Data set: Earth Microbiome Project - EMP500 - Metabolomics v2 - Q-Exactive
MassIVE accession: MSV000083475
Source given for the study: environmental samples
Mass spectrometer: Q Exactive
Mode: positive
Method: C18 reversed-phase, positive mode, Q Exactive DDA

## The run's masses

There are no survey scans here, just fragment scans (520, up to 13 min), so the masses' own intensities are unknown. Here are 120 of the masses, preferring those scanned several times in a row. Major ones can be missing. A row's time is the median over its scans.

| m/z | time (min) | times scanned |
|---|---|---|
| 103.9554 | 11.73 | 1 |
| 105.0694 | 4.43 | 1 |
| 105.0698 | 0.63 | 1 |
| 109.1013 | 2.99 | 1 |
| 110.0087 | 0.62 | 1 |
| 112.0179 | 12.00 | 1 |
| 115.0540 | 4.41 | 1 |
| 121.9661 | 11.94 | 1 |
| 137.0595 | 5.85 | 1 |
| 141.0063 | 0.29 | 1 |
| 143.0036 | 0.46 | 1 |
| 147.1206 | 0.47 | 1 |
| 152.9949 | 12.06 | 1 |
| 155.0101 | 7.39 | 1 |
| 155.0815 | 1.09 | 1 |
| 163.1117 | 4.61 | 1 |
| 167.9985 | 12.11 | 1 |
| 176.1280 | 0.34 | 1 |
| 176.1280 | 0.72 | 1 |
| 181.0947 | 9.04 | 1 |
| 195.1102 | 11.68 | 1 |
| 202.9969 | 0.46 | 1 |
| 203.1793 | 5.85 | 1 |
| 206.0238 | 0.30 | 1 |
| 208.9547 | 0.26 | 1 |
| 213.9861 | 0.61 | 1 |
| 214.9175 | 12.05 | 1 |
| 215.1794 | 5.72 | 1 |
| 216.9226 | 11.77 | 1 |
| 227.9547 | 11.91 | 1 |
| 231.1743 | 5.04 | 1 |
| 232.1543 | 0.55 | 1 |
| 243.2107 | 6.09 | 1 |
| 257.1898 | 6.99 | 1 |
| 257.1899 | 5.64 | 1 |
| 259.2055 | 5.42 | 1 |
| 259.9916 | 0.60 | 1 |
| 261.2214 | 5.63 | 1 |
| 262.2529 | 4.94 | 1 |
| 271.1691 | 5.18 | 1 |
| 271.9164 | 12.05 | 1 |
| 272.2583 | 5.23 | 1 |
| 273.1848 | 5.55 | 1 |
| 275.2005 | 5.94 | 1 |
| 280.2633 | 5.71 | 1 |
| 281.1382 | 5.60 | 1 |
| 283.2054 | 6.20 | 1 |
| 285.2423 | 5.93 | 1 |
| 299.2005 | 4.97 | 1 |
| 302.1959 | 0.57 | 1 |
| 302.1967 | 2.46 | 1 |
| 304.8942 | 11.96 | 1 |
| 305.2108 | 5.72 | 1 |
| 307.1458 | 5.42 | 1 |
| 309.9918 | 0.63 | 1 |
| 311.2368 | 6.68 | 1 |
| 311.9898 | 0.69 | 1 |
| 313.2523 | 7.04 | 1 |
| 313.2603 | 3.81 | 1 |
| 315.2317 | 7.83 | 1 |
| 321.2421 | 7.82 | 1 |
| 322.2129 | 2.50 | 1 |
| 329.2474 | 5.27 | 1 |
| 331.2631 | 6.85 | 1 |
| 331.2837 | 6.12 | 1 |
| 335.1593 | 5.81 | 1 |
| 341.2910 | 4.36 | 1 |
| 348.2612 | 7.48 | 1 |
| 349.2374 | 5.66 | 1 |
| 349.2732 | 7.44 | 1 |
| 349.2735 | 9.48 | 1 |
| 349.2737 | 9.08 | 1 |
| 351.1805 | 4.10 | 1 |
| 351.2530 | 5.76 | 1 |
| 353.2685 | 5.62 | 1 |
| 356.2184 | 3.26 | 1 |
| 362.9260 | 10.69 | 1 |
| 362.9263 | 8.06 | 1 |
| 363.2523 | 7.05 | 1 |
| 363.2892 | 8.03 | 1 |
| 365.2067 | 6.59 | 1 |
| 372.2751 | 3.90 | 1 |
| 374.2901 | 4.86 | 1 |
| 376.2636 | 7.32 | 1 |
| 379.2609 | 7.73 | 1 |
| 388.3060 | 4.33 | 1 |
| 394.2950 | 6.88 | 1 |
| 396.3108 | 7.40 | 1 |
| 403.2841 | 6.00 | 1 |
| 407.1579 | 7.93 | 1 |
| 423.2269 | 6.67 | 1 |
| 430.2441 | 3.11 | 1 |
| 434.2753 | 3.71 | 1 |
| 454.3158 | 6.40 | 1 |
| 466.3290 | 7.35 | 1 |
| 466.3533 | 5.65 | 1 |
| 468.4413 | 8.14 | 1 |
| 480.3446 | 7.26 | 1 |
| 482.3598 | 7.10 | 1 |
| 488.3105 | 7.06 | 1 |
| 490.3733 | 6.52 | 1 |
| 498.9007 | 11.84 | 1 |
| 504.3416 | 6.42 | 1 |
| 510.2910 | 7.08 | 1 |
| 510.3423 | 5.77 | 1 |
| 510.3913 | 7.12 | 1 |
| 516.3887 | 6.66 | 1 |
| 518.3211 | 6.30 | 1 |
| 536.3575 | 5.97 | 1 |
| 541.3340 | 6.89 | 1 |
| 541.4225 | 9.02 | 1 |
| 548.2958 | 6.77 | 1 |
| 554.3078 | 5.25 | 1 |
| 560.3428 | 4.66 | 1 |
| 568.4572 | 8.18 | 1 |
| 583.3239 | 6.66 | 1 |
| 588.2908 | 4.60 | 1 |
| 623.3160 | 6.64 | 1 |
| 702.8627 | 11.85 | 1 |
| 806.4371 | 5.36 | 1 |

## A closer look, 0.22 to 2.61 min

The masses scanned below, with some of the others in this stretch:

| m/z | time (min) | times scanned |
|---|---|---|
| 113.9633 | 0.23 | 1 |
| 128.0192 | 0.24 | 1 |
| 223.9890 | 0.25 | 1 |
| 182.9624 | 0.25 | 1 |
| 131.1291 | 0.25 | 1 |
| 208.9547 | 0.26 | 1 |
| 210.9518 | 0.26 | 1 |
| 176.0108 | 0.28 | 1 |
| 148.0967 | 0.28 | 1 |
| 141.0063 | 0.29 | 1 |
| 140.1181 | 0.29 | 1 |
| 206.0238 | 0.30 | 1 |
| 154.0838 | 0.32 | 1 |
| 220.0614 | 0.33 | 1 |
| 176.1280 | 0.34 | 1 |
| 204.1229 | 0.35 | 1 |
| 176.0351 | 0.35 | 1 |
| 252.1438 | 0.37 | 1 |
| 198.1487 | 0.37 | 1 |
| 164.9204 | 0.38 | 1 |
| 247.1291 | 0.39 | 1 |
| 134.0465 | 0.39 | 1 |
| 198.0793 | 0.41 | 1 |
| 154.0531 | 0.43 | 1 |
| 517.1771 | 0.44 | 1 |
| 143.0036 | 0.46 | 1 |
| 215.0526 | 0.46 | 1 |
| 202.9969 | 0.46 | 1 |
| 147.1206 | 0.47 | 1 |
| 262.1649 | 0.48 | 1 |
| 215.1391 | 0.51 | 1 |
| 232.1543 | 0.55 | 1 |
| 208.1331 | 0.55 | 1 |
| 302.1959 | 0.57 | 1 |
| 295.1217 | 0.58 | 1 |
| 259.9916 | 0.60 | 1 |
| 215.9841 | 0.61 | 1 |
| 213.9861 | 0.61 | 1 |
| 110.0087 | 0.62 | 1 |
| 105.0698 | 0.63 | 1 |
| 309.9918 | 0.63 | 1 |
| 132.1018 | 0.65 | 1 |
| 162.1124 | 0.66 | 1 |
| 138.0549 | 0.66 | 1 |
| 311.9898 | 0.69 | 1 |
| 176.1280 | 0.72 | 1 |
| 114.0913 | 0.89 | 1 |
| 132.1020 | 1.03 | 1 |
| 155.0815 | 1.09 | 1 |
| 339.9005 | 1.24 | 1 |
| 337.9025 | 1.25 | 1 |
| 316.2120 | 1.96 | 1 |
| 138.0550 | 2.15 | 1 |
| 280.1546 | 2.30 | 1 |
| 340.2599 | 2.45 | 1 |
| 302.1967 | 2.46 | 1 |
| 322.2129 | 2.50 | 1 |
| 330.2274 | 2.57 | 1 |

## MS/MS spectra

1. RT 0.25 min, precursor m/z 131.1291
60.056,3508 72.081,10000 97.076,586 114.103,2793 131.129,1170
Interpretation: C5H14N4, seen as [M+H]+; assigned to Agmatine, N=C(N)NCCCCN. (p = 0.95). Likely class: Organonitrogen compounds.
Structure candidates for C5H14N4 [M+H]+, most likely first: Agmatine, N=C(N)NCCCCN (95%); not listed (5%)
Peak assignments: 72.081 = C4H10N+ (*CCCCN); 114.103 = C5H12N3+; 131.129 = C5H15N4+ (precursor)

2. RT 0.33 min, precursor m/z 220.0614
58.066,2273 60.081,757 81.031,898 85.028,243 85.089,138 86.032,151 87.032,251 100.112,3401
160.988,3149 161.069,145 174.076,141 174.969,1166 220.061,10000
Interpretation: Tentative composition C6H15NNaO4S+. This ion alone may not settle the call. (p = 0.82).
Peak assignments: 58.066 = C3H8N+; 60.081 = C3H10N+; 81.031 = C3H6NaO+; 85.028 = C4H5O2+; 100.112 = C6H14N+; 160.988 = C3H6NaO4S+; 220.061 = C6H15NNaO4S+ (precursor)

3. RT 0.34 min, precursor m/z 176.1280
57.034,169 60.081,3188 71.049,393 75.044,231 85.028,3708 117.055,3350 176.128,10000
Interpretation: Composition C8H18NO3+; not identified further. (p = 1.00).
Peak assignments: 57.034 = C3H5O+; 60.081 = C3H10N+; 71.049 = C4H7O+; 75.044 = C3H7O2+; 85.028 = C4H5O2+; 117.055 = C5H9O3+; 176.128 = C8H18NO3+ (precursor)

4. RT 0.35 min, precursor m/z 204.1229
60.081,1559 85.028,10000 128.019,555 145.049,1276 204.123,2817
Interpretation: Composition C9H18NO4+; not identified further. (p = 1.00). Likely class: Carboxylic acids and derivatives.
Peak assignments: 60.081 = C3H10N+; 85.028 = C4H5O2+; 145.049 = C6H9O4+; 204.123 = C9H18NO4+ (precursor)

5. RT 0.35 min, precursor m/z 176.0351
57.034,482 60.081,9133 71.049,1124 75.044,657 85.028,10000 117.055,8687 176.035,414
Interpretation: [M+Na]+ of C4H11NO3S; best candidate, uncertain: 2-(Dimethylamino)ethanesulfonic acid, CN(C)CCS(=O)(=O)O. (p = 0.64). Likely class: Organic sulfonic acids and derivatives. This ion alone may not settle the call.
Peak assignments: 57.034 = C3H5O+; 60.081 = C3H10N+; 71.049 = C4H7O+; 75.044 = C3H7O2+; 85.028 = C4H5O2+; 176.035 = C4H11NNaO3S+ (precursor)

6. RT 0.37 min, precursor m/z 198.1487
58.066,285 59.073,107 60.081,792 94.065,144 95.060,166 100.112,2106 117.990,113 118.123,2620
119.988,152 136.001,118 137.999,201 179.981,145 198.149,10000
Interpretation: Composition C11H20NO2+; not identified further. (p = 0.96).
Peak assignments: 58.066 = C3H8N+; 60.081 = C3H10N+; 94.065 = C6H8N+; 100.112 = C6H14N+; 118.123 = C6H16NO+; 198.149 = C11H20NO2+ (precursor)

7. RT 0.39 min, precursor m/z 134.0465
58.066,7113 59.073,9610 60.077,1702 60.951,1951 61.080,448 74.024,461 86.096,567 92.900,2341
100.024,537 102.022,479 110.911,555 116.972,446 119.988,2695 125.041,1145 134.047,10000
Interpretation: Tentative composition C5H4N5+. This ion alone may not settle the call.

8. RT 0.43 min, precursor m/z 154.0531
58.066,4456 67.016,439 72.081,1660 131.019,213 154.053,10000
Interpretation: Elutes with scan 5, and the two masses fit one molecule, C4H11NO3S, as [M+Na]+ there and [M+H]+ here. Going by this scan only: Candidate ion formulas, none certain: C4H12NO3S+ 0.86. Under C4H12NO3S+: fragments: 72.081 C4H10N+, 58.066 C3H8N+. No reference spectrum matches.

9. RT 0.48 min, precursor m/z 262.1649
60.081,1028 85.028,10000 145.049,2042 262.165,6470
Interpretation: Level 3: CAR 5:0;O | C12H23NO5 | [M+H]+. The places of the oxygens and of any double bond are not determined.
Peak assignments: 60.081 = C3H10N+; 85.028 = C4H5O2+; 145.049 = C6H9O4+; 262.165 = C12H24NO5+ (precursor)

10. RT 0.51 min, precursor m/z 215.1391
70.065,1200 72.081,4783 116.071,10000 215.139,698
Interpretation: Level 2: Valylproline | C10H18N2O3 | [M+H]+ | C(=O)(O)C1CCCN1C(=O)C(N)C(C)C.
Peak assignments: 70.065 = C4H8N+ pyrrolinium (proline/pyrrolidine immonium); 72.081 = C4H10N+ valine immonium; 116.071 = C5H10NO2+ (*N1CCCC1C(=O)O); 215.139 = C10H19N2O3+ (precursor)

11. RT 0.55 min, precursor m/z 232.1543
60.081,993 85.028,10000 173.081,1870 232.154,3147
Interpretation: Composition C11H22NO4+; not identified further. (p = 1.00).
Peak assignments: 60.081 = C3H10N+; 85.028 = C4H5O2+; 173.081 = C8H13O4+; 232.154 = C11H22NO4+ (precursor)

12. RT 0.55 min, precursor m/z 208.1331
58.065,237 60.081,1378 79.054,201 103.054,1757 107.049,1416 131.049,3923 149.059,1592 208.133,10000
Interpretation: Composition C12H18NO2+; not identified further. (p = 1.00).
Peak assignments: 58.065 = C3H8N+; 60.081 = C3H10N+; 79.054 = C6H7+; 103.054 = C8H7+; 107.049 = C7H7O+; 131.049 = C9H7O+; 149.059 = C9H9O2+; 208.133 = C12H18NO2+ (precursor)

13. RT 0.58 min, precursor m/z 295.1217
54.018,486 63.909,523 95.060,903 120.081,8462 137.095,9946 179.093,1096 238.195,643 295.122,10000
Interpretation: By mass alone: 120.081 C8H10N+, 95.060 C5H7N2+. Often a marker: 120.081 (phenylalanine immonium); isomers are possible. Candidate ion formulas, none certain: C13H19N4O2S+ 0.37. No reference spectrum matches.

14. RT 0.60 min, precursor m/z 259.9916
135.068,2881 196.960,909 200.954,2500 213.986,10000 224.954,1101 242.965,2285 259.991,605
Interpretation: [M+H]+ of C9H10BrNO3, probably 3-Bromo-tyrosine, NC(Cc1ccc(O)c(Br)c1)C(=O)O. (p = 0.75).
Structure candidates for C9H10BrNO3 [M+H]+, most likely first: 3-Bromo-tyrosine, NC(Cc1ccc(O)c(Br)c1)C(=O)O (75%); not listed (25%)
Peak assignments: 135.068 = C8H9NO+•; 196.960 = C8H6BrO+; 200.954 = C7H6BrO2+; 213.986 = C8H9BrNO+; 224.954 = C9H6BrO2+; 242.965 = C9H8BrO3+; 259.991 = C9H11BrNO3+ (precursor)

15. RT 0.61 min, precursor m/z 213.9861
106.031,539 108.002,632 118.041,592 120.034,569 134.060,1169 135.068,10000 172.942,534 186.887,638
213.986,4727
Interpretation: Ion C8H9BrNO+, likely [M+H]+ of C8H8BrNO; structure open. (p = 0.88).
Peak assignments: 134.060 = C8H8NO+; 135.068 = C8H9NO+•; 213.986 = C8H9BrNO+ (precursor)

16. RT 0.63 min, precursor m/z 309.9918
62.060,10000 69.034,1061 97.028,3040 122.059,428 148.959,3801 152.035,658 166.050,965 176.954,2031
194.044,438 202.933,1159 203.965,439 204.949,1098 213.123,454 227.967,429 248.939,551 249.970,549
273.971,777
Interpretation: By mass alone: 97.028 C5H5O2+, 69.034 C4H5O+, 62.060 C2H8NO+. No confident formula. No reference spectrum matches.

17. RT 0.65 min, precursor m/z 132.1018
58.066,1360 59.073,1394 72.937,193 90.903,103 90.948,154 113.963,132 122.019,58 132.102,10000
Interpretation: Composition C6H14NO2+; not identified further. (p = 1.00).
Structure candidates, most likely first: Alanine betaine, CC(C(=O)[O-])[N+](C)(C)C as [M+H]+ (38%); Beta-alanine betaine, C[N+](C)(C)CCC(=O)[O-] as [M+H]+ (5%); (3-hydroxy-2-oxopropyl)-trimethylazanium, C[N+](C)(C)CC(=O)CO as [M]+ (5%); (1-hydroxy-2-oxopropyl)-trimethylazanium, CC(=O)C(O)[N+](C)(C)C as [M]+ (4%); not listed (48%)
Peak assignments: 58.066 = C3H8N+; 132.102 = C6H14NO2+ (precursor)

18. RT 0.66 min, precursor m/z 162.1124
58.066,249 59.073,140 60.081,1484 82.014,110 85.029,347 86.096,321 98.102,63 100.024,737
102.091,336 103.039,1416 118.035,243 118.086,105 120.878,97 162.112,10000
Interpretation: Composition C7H16NO3+; not identified further. (p = 1.00).
Peak assignments: 58.066 = C3H8N+; 60.081 = C3H10N+; 85.029 = C4H5O2+; 86.096 = C5H12N+; 102.091 = C5H12NO+; 103.039 = C4H7O3+; 118.086 = C5H12NO2+; 162.112 = C7H16NO3+ (precursor)

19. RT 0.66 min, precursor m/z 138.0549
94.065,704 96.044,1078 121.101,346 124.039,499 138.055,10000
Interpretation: Composition C7H8NO2+; not identified further. (p = 1.00).
Peak assignments: 94.065 = C6H8N+; 96.044 = C5H6NO+; 124.039 = C6H6NO2+; 138.055 = C7H8NO2+ (precursor)

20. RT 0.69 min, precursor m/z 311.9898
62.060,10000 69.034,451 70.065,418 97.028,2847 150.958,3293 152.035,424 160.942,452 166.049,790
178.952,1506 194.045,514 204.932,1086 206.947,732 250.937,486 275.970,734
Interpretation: By mass alone: 97.028 C5H5O2+, 62.060 C2H8NO+. No confident formula. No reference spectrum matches.

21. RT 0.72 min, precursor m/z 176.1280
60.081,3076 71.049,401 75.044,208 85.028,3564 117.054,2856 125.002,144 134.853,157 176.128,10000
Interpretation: Composition C8H18NO3+; not identified further. (p = 1.00).
Peak assignments: 60.081 = C3H10N+; 71.049 = C4H7O+; 75.044 = C3H7O2+; 85.028 = C4H5O2+; 117.054 = C5H9O3+; 176.128 = C8H18NO3+ (precursor)

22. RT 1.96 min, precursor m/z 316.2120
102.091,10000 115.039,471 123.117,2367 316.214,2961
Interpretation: Ion C16H30NO5+, likely [M+H]+ of C16H29NO5; structure open. (p = 0.90). Likely class: Fatty Acyls.
Structure candidates for C16H29NO5 [M+H]+, most likely first: COC(=O)CCC(=O)OCCN1C(C)(C)CC(O)CC1(C)C (11%); CC1(C)CC(OC(=O)CCCC(=O)O)CC(C)(C)N1CCO (in silico) (3%); COC(=O)CCC(=O)OC1CC(C)(C)N(CCO)C(C)(C)C1 (in silico) (3%); not listed (83%)
Peak assignments: 102.091 = C5H12NO+; 115.039 = C5H7O3+; 123.117 = C9H15+; 316.214 = C16H30NO5+ (precursor)

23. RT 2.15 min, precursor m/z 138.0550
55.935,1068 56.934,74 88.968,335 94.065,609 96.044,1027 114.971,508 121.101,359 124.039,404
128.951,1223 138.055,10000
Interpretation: Composition C7H8NO2+; not identified further.

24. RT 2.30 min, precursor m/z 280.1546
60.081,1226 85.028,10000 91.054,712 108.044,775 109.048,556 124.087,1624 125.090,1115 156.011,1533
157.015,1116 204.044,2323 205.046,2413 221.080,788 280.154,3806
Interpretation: Composition C15H22NO4+; not identified further. (p = 0.99).
Peak assignments: 60.081 = C3H10N+; 85.028 = C4H5O2+; 91.054 = C7H7+; 108.044 = C6H6NO+; 221.080 = C12H13O4+; 280.154 = C15H22NO4+ (precursor)

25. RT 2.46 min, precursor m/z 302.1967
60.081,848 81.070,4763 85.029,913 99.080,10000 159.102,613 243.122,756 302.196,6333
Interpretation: Composition C15H28NO5+; not identified further. (p = 0.99).
Peak assignments: 60.081 = C3H10N+; 81.070 = C6H9+; 85.029 = C4H5O2+; 99.080 = C6H11O+; 159.102 = C8H15O3+; 243.122 = C12H19O5+; 302.196 = C15H28NO5+ (precursor)

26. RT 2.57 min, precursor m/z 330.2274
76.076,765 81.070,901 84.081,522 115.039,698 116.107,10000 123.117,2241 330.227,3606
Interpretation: Ion C17H32NO5+, likely [M+H]+ of C17H31NO5; structure open. (p = 0.97). Likely class: Fatty Acyls.
Structure candidates for C17H31NO5 [M+H]+, most likely first: COCCN1C(C)(C)CC(OC(=O)CCCC(=O)O)CC1(C)C (in silico) (9%); COCCN1C(C)(C)CC(OC(=O)CCC(=O)OC)CC1(C)C (in silico) (6%); not listed (85%)
Peak assignments: 76.076 = C3H10NO+; 81.070 = C6H9+; 84.081 = C5H10N+; 115.039 = C5H7O3+; 116.107 = C6H14NO+; 123.117 = C9H15+; 330.227 = C17H32NO5+ (precursor)

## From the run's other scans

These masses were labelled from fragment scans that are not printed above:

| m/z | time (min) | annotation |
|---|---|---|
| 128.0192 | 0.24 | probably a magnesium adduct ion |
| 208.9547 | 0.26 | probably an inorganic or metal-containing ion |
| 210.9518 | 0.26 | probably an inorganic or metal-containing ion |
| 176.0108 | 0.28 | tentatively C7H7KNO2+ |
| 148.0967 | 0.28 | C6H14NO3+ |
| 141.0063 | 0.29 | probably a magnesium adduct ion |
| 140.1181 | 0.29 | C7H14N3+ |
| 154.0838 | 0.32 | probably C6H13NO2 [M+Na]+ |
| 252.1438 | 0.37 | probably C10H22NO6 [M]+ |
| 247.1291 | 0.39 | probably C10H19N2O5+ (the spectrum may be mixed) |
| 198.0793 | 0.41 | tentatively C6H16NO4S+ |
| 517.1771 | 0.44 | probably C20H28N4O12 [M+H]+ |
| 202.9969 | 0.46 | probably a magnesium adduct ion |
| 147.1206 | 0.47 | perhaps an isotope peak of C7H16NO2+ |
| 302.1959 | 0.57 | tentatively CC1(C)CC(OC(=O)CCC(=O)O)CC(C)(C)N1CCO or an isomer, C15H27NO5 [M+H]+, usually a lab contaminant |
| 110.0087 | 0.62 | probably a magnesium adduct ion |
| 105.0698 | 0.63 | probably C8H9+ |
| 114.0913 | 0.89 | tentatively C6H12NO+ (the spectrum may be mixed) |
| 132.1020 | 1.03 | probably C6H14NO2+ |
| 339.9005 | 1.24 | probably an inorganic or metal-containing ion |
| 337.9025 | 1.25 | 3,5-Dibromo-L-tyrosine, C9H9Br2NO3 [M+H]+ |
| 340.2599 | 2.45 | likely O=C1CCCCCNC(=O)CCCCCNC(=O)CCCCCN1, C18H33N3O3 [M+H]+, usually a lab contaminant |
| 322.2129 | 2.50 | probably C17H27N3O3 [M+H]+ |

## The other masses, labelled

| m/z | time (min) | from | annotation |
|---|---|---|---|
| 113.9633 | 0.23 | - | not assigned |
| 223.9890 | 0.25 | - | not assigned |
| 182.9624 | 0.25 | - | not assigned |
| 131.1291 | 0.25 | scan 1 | Agmatine, C5H14N4 [M+H]+ |
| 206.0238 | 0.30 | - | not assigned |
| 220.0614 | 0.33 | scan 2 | tentatively C6H15NNaO4S+ |
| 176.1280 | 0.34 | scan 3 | C8H18NO3+ |
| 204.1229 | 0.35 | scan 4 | C9H18NO4+ |
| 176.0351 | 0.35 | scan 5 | tentatively 2-(Dimethylamino)ethanesulfonic acid, C4H11NO3S [M+Na]+, usually a lab contaminant |
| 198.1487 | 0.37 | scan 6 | C11H20NO2+ |
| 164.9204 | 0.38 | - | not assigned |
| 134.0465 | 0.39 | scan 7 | tentatively C5H4N5+ |
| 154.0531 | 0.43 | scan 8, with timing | probably [M+H]+ of the molecule that gives 176.0351 (tentatively 2-(Dimethylamino)ethanesulfonic acid), usually a lab contaminant |
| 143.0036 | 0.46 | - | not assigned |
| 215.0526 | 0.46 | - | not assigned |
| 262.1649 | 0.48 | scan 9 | CAR 5:0;O, C12H23NO5 [M+H]+ |
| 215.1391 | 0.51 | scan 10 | putatively Valylproline, C10H18N2O3 [M+H]+ |
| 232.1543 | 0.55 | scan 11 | C11H22NO4+ |
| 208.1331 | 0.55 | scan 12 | C12H18NO2+ |
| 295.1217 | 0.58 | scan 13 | not assigned |
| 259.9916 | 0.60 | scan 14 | likely 3-Bromo-tyrosine, C9H10BrNO3 [M+H]+ |
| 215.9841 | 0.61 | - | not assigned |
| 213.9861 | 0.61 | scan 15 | probably C8H8BrNO [M+H]+ |
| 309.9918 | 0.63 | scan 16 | not assigned |
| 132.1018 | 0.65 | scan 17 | C6H14NO2+ |
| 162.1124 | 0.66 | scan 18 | C7H16NO3+ |
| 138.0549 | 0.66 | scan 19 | C7H8NO2+ |
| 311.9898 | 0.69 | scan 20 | not assigned |
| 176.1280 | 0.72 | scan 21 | C8H18NO3+ |
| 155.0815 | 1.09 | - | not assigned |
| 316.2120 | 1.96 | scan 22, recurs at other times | probably C16H29NO5 [M+H]+ (perhaps background, or a peak's tail) |
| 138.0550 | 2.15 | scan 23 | probably C7H8NO2+ |
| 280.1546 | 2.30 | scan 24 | C15H22NO4+ |
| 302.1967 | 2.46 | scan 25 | C15H28NO5+ |
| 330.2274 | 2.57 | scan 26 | probably C17H31NO5 [M+H]+ |

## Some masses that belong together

- At 0.35 min, 2 masses probably come from one molecule, tentatively 2-(Dimethylamino)ethanesulfonic acid (C4H11NO3S), usually a lab contaminant: 176.0351 [M+Na]+ and 154.0531 [M+H]+.